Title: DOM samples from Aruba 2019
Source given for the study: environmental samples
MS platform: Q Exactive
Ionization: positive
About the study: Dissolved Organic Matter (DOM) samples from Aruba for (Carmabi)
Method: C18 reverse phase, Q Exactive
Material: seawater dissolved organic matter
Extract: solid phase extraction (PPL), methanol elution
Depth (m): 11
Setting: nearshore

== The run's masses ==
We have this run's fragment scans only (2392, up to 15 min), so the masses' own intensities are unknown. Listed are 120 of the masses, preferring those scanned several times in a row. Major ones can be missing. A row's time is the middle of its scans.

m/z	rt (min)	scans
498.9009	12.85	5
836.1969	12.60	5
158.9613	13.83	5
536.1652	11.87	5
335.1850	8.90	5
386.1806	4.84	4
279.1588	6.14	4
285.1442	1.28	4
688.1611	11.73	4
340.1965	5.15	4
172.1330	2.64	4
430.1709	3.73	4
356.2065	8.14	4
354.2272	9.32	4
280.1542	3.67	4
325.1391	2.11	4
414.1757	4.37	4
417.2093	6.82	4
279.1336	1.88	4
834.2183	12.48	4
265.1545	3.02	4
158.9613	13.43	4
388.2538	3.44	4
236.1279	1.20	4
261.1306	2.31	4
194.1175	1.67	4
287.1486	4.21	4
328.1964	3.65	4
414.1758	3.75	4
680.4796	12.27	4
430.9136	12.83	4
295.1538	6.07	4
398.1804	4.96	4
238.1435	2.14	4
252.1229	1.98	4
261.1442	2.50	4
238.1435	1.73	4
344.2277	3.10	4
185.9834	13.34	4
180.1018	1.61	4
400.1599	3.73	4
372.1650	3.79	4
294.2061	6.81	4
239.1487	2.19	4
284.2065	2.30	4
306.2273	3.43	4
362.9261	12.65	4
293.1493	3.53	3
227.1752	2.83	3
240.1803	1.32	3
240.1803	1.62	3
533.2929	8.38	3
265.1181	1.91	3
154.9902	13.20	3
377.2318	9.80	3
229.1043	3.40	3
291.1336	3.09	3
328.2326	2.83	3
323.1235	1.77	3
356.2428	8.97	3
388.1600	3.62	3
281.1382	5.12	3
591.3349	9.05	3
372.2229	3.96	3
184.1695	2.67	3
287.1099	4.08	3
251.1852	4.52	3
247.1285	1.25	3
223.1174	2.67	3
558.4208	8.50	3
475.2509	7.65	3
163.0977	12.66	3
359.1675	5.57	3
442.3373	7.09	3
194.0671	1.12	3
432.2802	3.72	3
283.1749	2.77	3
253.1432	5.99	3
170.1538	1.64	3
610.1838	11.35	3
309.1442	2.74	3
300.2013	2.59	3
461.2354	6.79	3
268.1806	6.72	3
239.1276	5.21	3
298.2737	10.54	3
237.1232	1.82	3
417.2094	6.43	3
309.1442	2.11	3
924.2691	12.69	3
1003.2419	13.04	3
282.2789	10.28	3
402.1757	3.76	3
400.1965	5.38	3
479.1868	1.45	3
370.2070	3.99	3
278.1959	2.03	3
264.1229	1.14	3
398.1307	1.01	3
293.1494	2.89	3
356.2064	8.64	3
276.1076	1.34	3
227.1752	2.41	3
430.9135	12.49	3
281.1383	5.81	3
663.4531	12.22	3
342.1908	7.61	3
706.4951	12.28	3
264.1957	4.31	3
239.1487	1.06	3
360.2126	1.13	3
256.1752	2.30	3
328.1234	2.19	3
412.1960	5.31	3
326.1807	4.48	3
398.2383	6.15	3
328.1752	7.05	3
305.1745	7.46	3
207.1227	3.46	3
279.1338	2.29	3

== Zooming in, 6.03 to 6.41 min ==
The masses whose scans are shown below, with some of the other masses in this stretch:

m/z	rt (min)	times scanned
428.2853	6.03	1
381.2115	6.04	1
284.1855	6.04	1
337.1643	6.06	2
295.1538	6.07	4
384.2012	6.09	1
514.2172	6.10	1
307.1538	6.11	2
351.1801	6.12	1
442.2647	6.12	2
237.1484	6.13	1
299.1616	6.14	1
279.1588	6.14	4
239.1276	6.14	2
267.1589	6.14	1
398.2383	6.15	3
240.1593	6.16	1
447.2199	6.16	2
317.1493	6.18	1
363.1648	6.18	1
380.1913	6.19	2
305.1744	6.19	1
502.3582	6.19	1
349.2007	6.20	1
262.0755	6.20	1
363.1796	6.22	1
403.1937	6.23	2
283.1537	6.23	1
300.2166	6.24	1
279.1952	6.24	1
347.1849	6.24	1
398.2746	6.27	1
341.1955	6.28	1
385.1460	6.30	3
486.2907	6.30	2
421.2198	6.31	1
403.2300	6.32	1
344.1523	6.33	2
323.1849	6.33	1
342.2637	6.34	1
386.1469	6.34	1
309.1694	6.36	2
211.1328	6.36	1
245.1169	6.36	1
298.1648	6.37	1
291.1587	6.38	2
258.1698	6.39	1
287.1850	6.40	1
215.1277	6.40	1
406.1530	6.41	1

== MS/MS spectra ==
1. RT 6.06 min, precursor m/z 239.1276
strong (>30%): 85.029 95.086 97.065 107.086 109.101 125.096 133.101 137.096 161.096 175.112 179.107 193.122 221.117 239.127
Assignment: C13H19O4+; most likely C13H18O4 as [M+H]+. No structure assigned.
Peaks:
  239.127 C13H19O4+ precursor
  221.117 C13H17O3+ loss of H2O
  193.122 C12H17O2+ loss of CH2O2
  179.107 C11H15O2+ loss of C2H4O2
  175.112 C12H15O+ loss of CH2O2 + H2O
  161.096 C11H13O+ loss of C2H6O3
  137.096 C9H13O+
  133.101 C10H13+
  125.096 C8H13O+
  109.101 C8H13+
  107.086 C8H11+
  97.065 C6H9O+
  95.086 C7H11+
  85.029 C4H5O2+

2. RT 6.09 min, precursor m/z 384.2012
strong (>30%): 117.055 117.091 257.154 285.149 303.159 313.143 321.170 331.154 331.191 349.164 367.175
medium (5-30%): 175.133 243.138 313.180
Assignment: C19H30NO7+; most likely C19H26O7 as [M+NH4]+. No structure assigned.
Peaks:
  367.175 C19H27O7+ loss of NH3
  349.164 C19H25O6+ loss of H2O + NH3
  331.154 C19H23O5+ loss of 2 H2O + NH3
  321.170 C18H25O5+ loss of CH5NO2
  313.143 C19H21O4+
  303.159 C18H23O4+
  285.149 C18H21O3+
  257.154 C17H21O2+
  243.138 C16H19O2+
  175.133 C9H19O3+
  117.091 C6H13O2+
  117.055 C5H9O3+

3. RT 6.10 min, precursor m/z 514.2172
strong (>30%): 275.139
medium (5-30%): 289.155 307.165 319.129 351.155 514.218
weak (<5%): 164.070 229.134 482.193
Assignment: Formula candidates: C26H32N3O8+, score 0.11.

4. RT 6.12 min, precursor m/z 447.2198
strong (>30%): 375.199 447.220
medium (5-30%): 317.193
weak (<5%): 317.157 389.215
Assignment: C19H36NaO10+; most likely C19H36O10 as [M+Na]+. No structure assigned. Class: Carboxylic acids and derivatives.
Peaks:
  447.220 C19H36NaO10+ precursor
  389.215 C17H34NaO8+ loss of C2H2O2
  375.199 C16H32NaO8+ loss of C3H4O2
  317.193 C14H30NaO6+
Ranked candidates for C19H36O10 [M+Na]+:
  C=COCCOCCOCCOCCOCCOCCOCCOCCC(=O)O 0.28
  something else 0.72

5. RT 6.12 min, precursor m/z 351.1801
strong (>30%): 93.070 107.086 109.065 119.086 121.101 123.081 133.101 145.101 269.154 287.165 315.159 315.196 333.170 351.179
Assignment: C19H27O6+; most likely C19H26O6 as [M+H]+. No structure assigned.
Peaks:
  351.179 C19H27O6+ precursor
  333.170 C19H25O5+ loss of H2O
  315.159 C19H23O4+ loss of 2 H2O
  287.165 C18H23O3+ loss of CH2O2 + H2O
  269.154 C18H21O2+
  145.101 C11H13+
  133.101 C10H13+
  123.081 C8H11O+
  121.101 C9H13+
  119.086 C9H11+
  109.065 C7H9O+
  107.086 C8H11+
  93.070 C7H9+

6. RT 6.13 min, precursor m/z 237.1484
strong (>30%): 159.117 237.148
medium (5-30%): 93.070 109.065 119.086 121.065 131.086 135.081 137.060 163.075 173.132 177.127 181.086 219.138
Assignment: C14H21O3+; most likely C14H20O3 as [M+H]+. No structure assigned.
Peaks:
  237.148 C14H21O3+ precursor
  219.138 C14H19O2+ loss of H2O
  181.086 C10H13O3+ loss of C4H8
  177.127 C12H17O+ loss of C2H4O2
  173.132 C13H17+ loss of CH2O2 + H2O
  163.075 C10H11O2+ loss of C4H10O
  159.117 C12H15+ loss of C2H6O3
  137.060 C8H9O2+
  135.081 C9H11O+
  131.086 C10H11+
  121.065 C8H9O+
  119.086 C9H11+
  109.065 C7H9O+
  93.070 C7H9+

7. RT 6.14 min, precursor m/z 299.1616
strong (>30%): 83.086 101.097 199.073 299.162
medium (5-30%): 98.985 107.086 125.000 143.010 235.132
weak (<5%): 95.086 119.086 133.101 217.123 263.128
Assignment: [M+H]+ of C12H27O6P; best candidate, uncertain: Bis(2-butoxyethyl) hydrogen phosphate, CCCCOCCOP(=O)(O)OCCOCCCC. Class: Organic phosphoric acids and derivatives.
Peaks:
  299.162 C12H28O6P+ precursor
  199.073 C6H16O5P+
  143.010 C2H8O5P+
  133.101 C10H13+
  125.000 C2H6O4P+
  119.086 C9H11+
  107.086 C8H11+
  101.097 C6H13O+
  98.985 H4O4P+
  95.086 C7H11+
  83.086 C6H11+
Ranked candidates for C12H27O6P [M+H]+:
  Bis(2-butoxyethyl) hydrogen phosphate, CCCCOCCOP(=O)(O)OCCOCCCC 0.61
  something else 0.39

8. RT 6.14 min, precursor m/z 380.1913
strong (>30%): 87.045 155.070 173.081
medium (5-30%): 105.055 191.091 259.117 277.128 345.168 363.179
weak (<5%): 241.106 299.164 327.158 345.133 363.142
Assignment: [M+NH4]+ of C16H26O9, probably CC(O)CC(=O)OC(C)CC(=O)OC(C)CC(=O)OC(C)CC(=O)O. Class: Carboxylic acids and derivatives.
Peaks:
  277.128 C12H21O7+
  259.117 C12H19O6+
  191.091 C8H15O5+
  173.081 C8H13O4+
  155.070 C8H11O3+
  105.055 C4H9O3+
  87.045 C4H7O2+
Ranked candidates for C16H26O9 [M+NH4]+:
  CC(O)CC(=O)OC(C)CC(=O)OC(C)CC(=O)OC(C)CC(=O)O 0.71
  something else 0.29

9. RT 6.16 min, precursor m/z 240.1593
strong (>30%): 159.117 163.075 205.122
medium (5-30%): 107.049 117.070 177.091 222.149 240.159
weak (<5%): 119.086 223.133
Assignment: [M+NH4]+ of C13H18O3, probably 2-Hydroxyibuprofen, CC(C(=O)O)c1ccc(CC(C)(C)O)cc1. Class: Phenylpropanoic acids.
Peaks:
  240.159 C13H22NO3+ precursor
  222.149 C13H20NO2+ loss of H2O
  205.122 C13H17O2+ loss of H2O + NH3
  177.091 C11H13O2+
  163.075 C10H11O2+ (*Cc1ccc(C(C)C(=O)O)cc1)
  159.117 C12H15+
  117.070 C9H9+
  107.049 C7H7O+
Ranked candidates for C13H18O3 [M+NH4]+:
  2-Hydroxyibuprofen, CC(C(=O)O)c1ccc(CC(C)(C)O)cc1 0.81
  something else 0.19

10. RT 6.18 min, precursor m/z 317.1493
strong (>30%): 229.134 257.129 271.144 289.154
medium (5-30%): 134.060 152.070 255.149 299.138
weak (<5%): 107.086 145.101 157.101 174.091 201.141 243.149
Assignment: C17H21N2O4+; most likely C17H20N2O4 as [M+H]+. No structure assigned.
Peaks:
  289.154 C16H21N2O3+ loss of CO
  271.144 C16H19N2O2+ loss of CH2O2
  257.129 C15H17N2O2+ loss of C2H4O2
  255.149 C16H19N2O+ loss of CH2O3
  229.134 C14H17N2O+ loss of C3H4O3
  152.070 C8H10NO2+
  134.060 C8H8NO+
Ranked candidates for C17H20N2O4 [M+H]+:
  CCC1=C(C)C(=O)NC1=Cc1[nH]c(C=O)c(CCC(=O)O)c1C (in silico) 0.11
  CCC1=C(C)C(=Cc2[nH]c(C=O)c(CCC(=O)O)c2C)NC1=O (in silico) 0.05
  something else 0.84

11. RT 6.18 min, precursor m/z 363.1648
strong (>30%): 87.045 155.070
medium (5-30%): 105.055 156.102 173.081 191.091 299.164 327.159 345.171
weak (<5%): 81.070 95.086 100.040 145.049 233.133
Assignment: Appears at about the same time as scan 8, and the two masses fit one molecule, C16H26O9, as [M+NH4]+ there and [M+H]+ here. [M+H]+ of C16H26O9; best candidate, uncertain: CC(O)CC(=O)OC(C)CC(=O)OC(C)CC(=O)OC(C)CC(=O)O. Class: Carboxylic acids and derivatives.
Peaks:
  191.091 C8H15O5+
  173.081 C8H13O4+
  155.070 C8H11O3+
  145.049 C6H9O4+
  105.055 C4H9O3+
  95.086 C7H11+
  87.045 C4H7O2+
  81.070 C6H9+
Ranked candidates for C16H26O9 [M+H]+:
  CC(O)CC(=O)OC(C)CC(=O)OC(C)CC(=O)OC(C)CC(=O)O 0.59
  something else 0.41

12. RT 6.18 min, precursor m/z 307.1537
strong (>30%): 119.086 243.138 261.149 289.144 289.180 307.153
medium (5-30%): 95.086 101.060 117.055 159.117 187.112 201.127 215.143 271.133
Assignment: C17H23O5+; most likely C17H22O5 as [M+H]+. No structure assigned.
Peaks:
  307.153 C17H23O5+ precursor
  289.144 C17H21O4+ loss of H2O
  271.133 C17H19O3+ loss of 2 H2O
  261.149 C16H21O3+ loss of CH2O2
  243.138 C16H19O2+ loss of CH2O2 + H2O
  215.143 C15H19O+ loss of C2H4O4
  201.127 C14H17O+
  187.112 C13H15O+
  159.117 C12H15+
  119.086 C9H11+
  117.055 C5H9O3+
  101.060 C5H9O2+
  95.086 C7H11+

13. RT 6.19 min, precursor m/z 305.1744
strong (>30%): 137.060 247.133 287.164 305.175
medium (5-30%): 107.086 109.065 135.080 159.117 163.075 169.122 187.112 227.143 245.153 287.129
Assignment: Ion formula C18H25O4+; adduct and structure open.
Peaks:
  305.175 C18H25O4+ precursor
  287.164 C18H23O3+ loss of H2O
  247.133 C15H19O3+ loss of C3H6O
  227.143 C16H19O+ loss of C2H6O3
  187.112 C13H15O+
  169.122 C10H17O2+
  163.075 C10H11O2+
  159.117 C12H15+
  137.060 C8H9O2+
  135.080 C9H11O+
  109.065 C7H9O+
  107.086 C8H11+

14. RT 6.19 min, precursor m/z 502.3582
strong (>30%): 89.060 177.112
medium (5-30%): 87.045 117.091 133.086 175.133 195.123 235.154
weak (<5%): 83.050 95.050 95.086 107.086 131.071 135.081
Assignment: C23H52NO10+; most likely C23H48O10 as [M+NH4]+. No structure assigned. Class: Organooxygen compounds.
Peaks:
  235.154 C11H23O5+
  195.123 C8H19O5+
  177.112 C8H17O4+
  175.133 C9H19O3+
  135.081 C9H11O+
  133.086 C6H13O3+
  131.071 C6H11O3+
  117.091 C6H13O2+
  107.086 C8H11+
  95.086 C7H11+
  95.050 C6H7O+
  89.060 C4H9O2+
  87.045 C4H7O2+
  83.050 C5H7O+
Ranked candidates for C23H48O10 [M+NH4]+:
  CC(CO)OCC(C)OCC(C)OCC(C)OCC(C)OCCOCCOCCOCCO (in silico) 0.09
  CC(O)COC(C)COC(C)COC(C)COC(C)COCCOCCOCCOCCO (in silico) 0.08
  something else 0.83

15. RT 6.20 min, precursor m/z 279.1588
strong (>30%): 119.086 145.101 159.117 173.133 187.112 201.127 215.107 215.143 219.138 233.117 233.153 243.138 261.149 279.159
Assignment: C16H23O4+; most likely C16H22O4 as [M+H]+. No structure assigned.
Peaks:
  279.159 C16H23O4+ precursor
  261.149 C16H21O3+ loss of H2O
  243.138 C16H19O2+ loss of 2 H2O
  233.153 C15H21O2+ loss of CH2O2
  233.117 C14H17O3+ loss of C2H6O
  219.138 C14H19O2+ loss of C2H4O2
  215.143 C15H19O+ loss of CH2O2 + H2O
  215.107 C14H15O2+
  201.127 C14H17O+ loss of C2H6O3
  187.112 C13H15O+ loss of C3H8O3
  173.133 C13H17+
  159.117 C12H15+
  145.101 C11H13+
  119.086 C9H11+

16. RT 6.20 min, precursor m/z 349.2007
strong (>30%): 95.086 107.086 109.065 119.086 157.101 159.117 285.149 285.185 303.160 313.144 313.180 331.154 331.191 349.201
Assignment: C20H29O5+; most likely C20H28O5 as [M+H]+. No structure assigned.
Peaks:
  349.201 C20H29O5+ precursor
  331.191 C20H27O4+ loss of H2O
  313.180 C20H25O3+ loss of 2 H2O
  303.160 C18H23O4+ loss of C2H6O
  285.185 C19H25O2+ loss of CH2O2 + H2O
  285.149 C18H21O3+
  159.117 C12H15+
  157.101 C12H13+
  119.086 C9H11+
  109.065 C7H9O+
  107.086 C8H11+
  95.086 C7H11+

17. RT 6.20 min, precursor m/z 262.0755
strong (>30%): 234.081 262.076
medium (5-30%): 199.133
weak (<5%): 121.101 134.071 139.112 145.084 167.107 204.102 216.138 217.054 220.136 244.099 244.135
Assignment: Mass differences fit CO to 234.081. Low-mass fragments fit 139.112 C9H15O+.

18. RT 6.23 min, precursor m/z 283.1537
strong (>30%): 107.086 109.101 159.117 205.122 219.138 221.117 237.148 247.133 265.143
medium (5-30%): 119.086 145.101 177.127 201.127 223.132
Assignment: Ion formula C15H23O5+; adduct and structure open.
Peaks:
  265.143 C15H21O4+ loss of H2O
  247.133 C15H19O3+ loss of 2 H2O
  237.148 C14H21O3+ loss of CH2O2
  221.117 C13H17O3+ loss of C2H6O2
  219.138 C14H19O2+ loss of CH2O2 + H2O
  205.122 C13H17O2+ loss of C2H6O3
  201.127 C14H17O+
  177.127 C12H17O+
  159.117 C12H15+
  145.101 C11H13+
  119.086 C9H11+
  109.101 C8H13+
  107.086 C8H11+

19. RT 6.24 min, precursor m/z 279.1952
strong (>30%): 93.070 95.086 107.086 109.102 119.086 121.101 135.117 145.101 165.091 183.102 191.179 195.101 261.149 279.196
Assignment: Ion formula C17H27O3+; adduct and structure open.
Peaks:
  279.196 C17H27O3+ precursor
  195.101 C11H15O3+ loss of C6H12
  191.179 C14H23+ loss of C3H4O3
  183.102 C10H15O3+ loss of C7H12
  165.091 C10H13O2+
  145.101 C11H13+
  135.117 C10H15+
  121.101 C9H13+
  119.086 C9H11+
  109.102 C8H13+
  107.086 C8H11+
  95.086 C7H11+
  93.070 C7H9+

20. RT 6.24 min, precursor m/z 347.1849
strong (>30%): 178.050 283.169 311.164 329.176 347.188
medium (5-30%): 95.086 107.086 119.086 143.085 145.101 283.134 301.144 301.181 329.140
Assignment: Ion formula C20H27O5+; adduct and structure open.
Peaks:
  347.188 C20H27O5+ precursor
  329.176 C20H25O4+ loss of H2O
  311.164 C20H23O3+ loss of 2 H2O
  301.181 C19H25O3+ loss of CH2O2
  301.144 C18H21O4+ loss of C2H6O
  283.169 C19H23O2+ loss of CH2O2 + H2O
  283.134 C18H19O3+
  145.101 C11H13+
  143.085 C11H11+
  119.086 C9H11+
  107.086 C8H11+
  95.086 C7H11+

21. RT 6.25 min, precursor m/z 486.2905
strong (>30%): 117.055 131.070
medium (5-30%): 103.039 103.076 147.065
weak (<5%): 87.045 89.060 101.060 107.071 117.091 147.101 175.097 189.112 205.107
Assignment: C21H44NO11+; most likely C21H40O11 as [M+NH4]+. No structure assigned. Class: Carboxylic acids and derivatives.
Peaks:
  147.065 C6H11O4+
  131.070 C6H11O3+
  117.055 C5H9O3+
  103.076 C5H11O2+
  103.039 C4H7O3+
  89.060 C4H9O2+
Ranked candidates for C21H40O11 [M+NH4]+:
  CCOC(=O)CCOCCOCCOCCOCCOCCOCCOCCC(=O)OC 0.05
  COC(=O)COCCOCCOCCOCCOCCOCCOCC(=O)OC(C)(C)C 0.05
  something else 0.90

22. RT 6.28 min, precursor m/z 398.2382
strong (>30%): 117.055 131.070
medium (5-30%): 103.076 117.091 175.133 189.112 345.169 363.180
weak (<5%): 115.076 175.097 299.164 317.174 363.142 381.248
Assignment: Tentative composition C17H36NO9+.
Peaks:
  189.112 C9H17O4+
  175.133 C9H19O3+
  131.070 C6H11O3+
  117.091 C6H13O2+
  117.055 C5H9O3+
  115.076 C6H11O2+
  103.076 C5H11O2+

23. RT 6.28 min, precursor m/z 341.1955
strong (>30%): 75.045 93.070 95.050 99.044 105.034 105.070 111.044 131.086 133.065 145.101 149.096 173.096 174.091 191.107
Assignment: Tentative composition C18H29O6+.
Peaks:
  191.107 C12H15O2+
  173.096 C12H13O+
  149.096 C10H13O+
  145.101 C11H13+
  133.065 C9H9O+
  131.086 C10H11+
  111.044 C6H7O2+
  105.070 C8H9+
  105.034 C7H5O+
  99.044 C5H7O2+
  95.050 C6H7O+
  93.070 C7H9+
  75.045 C3H7O2+

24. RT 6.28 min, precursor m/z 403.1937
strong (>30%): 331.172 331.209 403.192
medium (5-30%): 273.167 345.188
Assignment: Formula candidates: C23H31O4S+, score 0.41.

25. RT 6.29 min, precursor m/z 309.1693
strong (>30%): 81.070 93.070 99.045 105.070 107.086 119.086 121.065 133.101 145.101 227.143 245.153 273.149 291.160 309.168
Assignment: Ion formula C17H25O5+; adduct and structure open.
Peaks:
  309.168 C17H25O5+ precursor
  291.160 C17H23O4+ loss of H2O
  273.149 C17H21O3+ loss of 2 H2O
  245.153 C16H21O2+ loss of CH2O2 + H2O
  227.143 C16H19O+
  145.101 C11H13+
  133.101 C10H13+
  121.065 C8H9O+
  119.086 C9H11+
  107.086 C8H11+
  105.070 C8H9+
  99.045 C5H7O2+
  93.070 C7H9+
  81.070 C6H9+

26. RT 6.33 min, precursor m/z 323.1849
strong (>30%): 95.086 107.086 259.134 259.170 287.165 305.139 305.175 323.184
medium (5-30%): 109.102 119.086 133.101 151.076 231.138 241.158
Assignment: Ion formula C18H27O5+; adduct and structure open.
Peaks:
  323.184 C18H27O5+ precursor
  305.175 C18H25O4+ loss of H2O
  287.165 C18H23O3+ loss of 2 H2O
  259.170 C17H23O2+ loss of CH2O2 + H2O
  259.134 C16H19O3+
  231.138 C15H19O2+ loss of C3H8O3
  151.076 C9H11O2+
  133.101 C10H13+
  119.086 C9H11+
  109.102 C8H13+
  107.086 C8H11+
  95.086 C7H11+

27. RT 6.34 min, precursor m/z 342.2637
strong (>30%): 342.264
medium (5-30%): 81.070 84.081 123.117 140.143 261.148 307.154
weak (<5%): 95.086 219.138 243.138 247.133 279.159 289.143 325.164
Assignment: Ion formula C19H36NO4+; adduct and structure open. Class: Fatty Acyls.
Peaks:
  342.264 C19H36NO4+ precursor
  140.143 C9H18N+
  123.117 C9H15+
  95.086 C7H11+
  84.081 C5H10N+
  81.070 C6H9+

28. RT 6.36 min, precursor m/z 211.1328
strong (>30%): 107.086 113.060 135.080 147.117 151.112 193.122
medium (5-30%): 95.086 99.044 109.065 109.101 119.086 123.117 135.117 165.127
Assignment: C12H19O3+; most likely C12H18O3 as [M+H]+. No structure assigned.
Peaks:
  193.122 C12H17O2+ loss of H2O
  165.127 C11H17O+ loss of CH2O2
  151.112 C10H15O+ loss of C2H4O2
  147.117 C11H15+ loss of CH2O2 + H2O
  135.117 C10H15+ loss of C2H4O3
  135.080 C9H11O+ loss of C3H8O2
  123.117 C9H15+ loss of C3H4O3
  119.086 C9H11+ loss of C3H8O3
  113.060 C6H9O2+ loss of C6H10O
  109.101 C8H13+
  109.065 C7H9O+
  107.086 C8H11+
  99.044 C5H7O2+
  95.086 C7H11+

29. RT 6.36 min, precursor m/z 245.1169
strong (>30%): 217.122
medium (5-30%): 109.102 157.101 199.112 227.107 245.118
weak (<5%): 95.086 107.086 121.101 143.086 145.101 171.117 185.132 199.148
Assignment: Ion formula C15H17O3+; adduct and structure open.
Peaks:
  245.118 C15H17O3+ precursor
  227.107 C15H15O2+ loss of H2O
  217.122 C14H17O2+ loss of CO
  199.112 C14H15O+ loss of CH2O2
  171.117 C13H15+ loss of C2H2O3
  157.101 C12H13+ loss of C3H4O3
  143.086 C11H11+
  121.101 C9H13+
  109.102 C8H13+
  107.086 C8H11+
  95.086 C7H11+

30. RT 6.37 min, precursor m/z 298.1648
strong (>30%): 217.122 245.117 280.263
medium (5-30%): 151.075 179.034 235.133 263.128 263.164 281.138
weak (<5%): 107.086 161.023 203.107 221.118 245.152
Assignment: C15H24NO5+; most likely C15H20O5 as [M+NH4]+. No structure assigned.
Peaks:
  281.138 C15H21O5+ loss of NH3
  263.128 C15H19O4+ loss of H2O + NH3
  245.117 C15H17O3+ loss of 2 H2O + NH3
  235.133 C14H19O3+ loss of CH5NO2
  217.122 C14H17O2+
  203.107 C13H15O2+
  161.023 C9H5O3+
  151.075 C9H11O2+

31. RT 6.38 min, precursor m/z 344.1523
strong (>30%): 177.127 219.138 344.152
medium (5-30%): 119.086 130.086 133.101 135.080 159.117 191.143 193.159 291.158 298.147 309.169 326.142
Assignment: Tentative composition C16H26NO5S+.
Peaks:
  344.152 C16H26NO5S+ precursor
  326.142 C16H24NO4S+ loss of H2O
  298.147 C15H24NO3S+ loss of CH2O2
  219.138 C14H19O2+
  193.159 C13H21O+
  191.143 C13H19O+
  177.127 C12H17O+
  159.117 C12H15+
  135.080 C9H11O+
  133.101 C10H13+
  130.086 C6H12NO2+
  119.086 C9H11+

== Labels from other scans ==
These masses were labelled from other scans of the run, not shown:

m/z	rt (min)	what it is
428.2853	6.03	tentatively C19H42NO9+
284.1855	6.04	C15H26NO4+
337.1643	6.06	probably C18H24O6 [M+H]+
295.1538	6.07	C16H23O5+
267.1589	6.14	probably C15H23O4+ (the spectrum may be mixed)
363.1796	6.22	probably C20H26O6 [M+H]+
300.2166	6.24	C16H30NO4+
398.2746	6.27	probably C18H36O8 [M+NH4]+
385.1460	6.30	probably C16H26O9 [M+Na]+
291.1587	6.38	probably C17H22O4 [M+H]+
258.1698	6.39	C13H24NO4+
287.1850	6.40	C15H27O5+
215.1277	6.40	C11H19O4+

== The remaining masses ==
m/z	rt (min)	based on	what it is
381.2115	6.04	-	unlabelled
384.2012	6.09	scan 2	probably C19H26O7 [M+NH4]+
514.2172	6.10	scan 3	unlabelled
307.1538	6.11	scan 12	probably C17H22O5 [M+H]+
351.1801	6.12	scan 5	probably C19H26O6 [M+H]+
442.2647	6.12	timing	probably [M+NH4]+ of the molecule that gives 447.2199 (C19H36O10)
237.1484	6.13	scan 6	probably C14H20O3 [M+H]+
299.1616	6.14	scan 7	tentatively Bis(2-butoxyethyl) hydrogen phosphate, C12H27O6P [M+H]+, usually a lab contaminant
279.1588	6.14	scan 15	probably C16H22O4 [M+H]+
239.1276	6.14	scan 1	probably C13H18O4 [M+H]+
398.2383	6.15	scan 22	tentatively C17H36NO9+
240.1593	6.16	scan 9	likely 2-Hydroxyibuprofen, C13H18O3 [M+NH4]+
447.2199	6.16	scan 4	probably C19H36O10 [M+Na]+
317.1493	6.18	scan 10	probably C17H20N2O4 [M+H]+
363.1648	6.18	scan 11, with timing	probably [M+H]+ of the molecule that gives 380.1913 (C16H26O9)
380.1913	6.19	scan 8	likely CC(O)CC(=O)OC(C)CC(=O)OC(C)CC(=O)OC(C)CC(=O)O, C16H26O9 [M+NH4]+
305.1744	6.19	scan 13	C18H25O4+
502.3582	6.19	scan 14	probably C23H48O10 [M+NH4]+, in a PEG-type series, so probably a contaminant
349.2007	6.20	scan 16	probably C20H28O5 [M+H]+
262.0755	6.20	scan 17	unlabelled
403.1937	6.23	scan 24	unlabelled
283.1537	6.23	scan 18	C15H23O5+
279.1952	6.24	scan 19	C17H27O3+
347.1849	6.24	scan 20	C20H27O5+
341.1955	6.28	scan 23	tentatively C18H29O6+
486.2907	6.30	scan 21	probably C21H40O11 [M+NH4]+
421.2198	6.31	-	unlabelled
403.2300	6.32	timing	probably [M+Na]+ of the molecule that gives 398.2746 (C18H36O8)
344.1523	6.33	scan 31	tentatively C16H26NO5S+
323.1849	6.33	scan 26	C18H27O5+
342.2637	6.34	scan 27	C19H36NO4+
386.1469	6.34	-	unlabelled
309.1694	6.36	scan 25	C17H25O5+
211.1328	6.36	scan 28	probably C12H18O3 [M+H]+
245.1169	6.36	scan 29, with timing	probably [M+H-2H2O]+ of the molecule that gives 298.1648 (C15H20O5)
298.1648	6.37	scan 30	probably C15H20O5 [M+NH4]+
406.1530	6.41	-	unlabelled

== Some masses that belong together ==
- At 6.16 min, 2 masses probably come from one molecule, C19H36O10: 447.2199 [M+Na]+ and 442.2647 [M+NH4]+.
- At 6.19 min, 2 masses probably come from one molecule, likely CC(O)CC(=O)OC(C)CC(=O)OC(C)CC(=O)OC(C)CC(=O)O (C16H26O9): 380.1913 [M+NH4]+ and 363.1648 [M+H]+.
- At 6.27 min, 2 masses probably come from one molecule, C18H36O8: 398.2746 [M+NH4]+ and 403.2300 [M+Na]+.
- At 6.37 min, 2 masses probably come from one molecule, C15H20O5: 298.1648 [M+NH4]+ and 245.1169 [M+H-2H2O]+.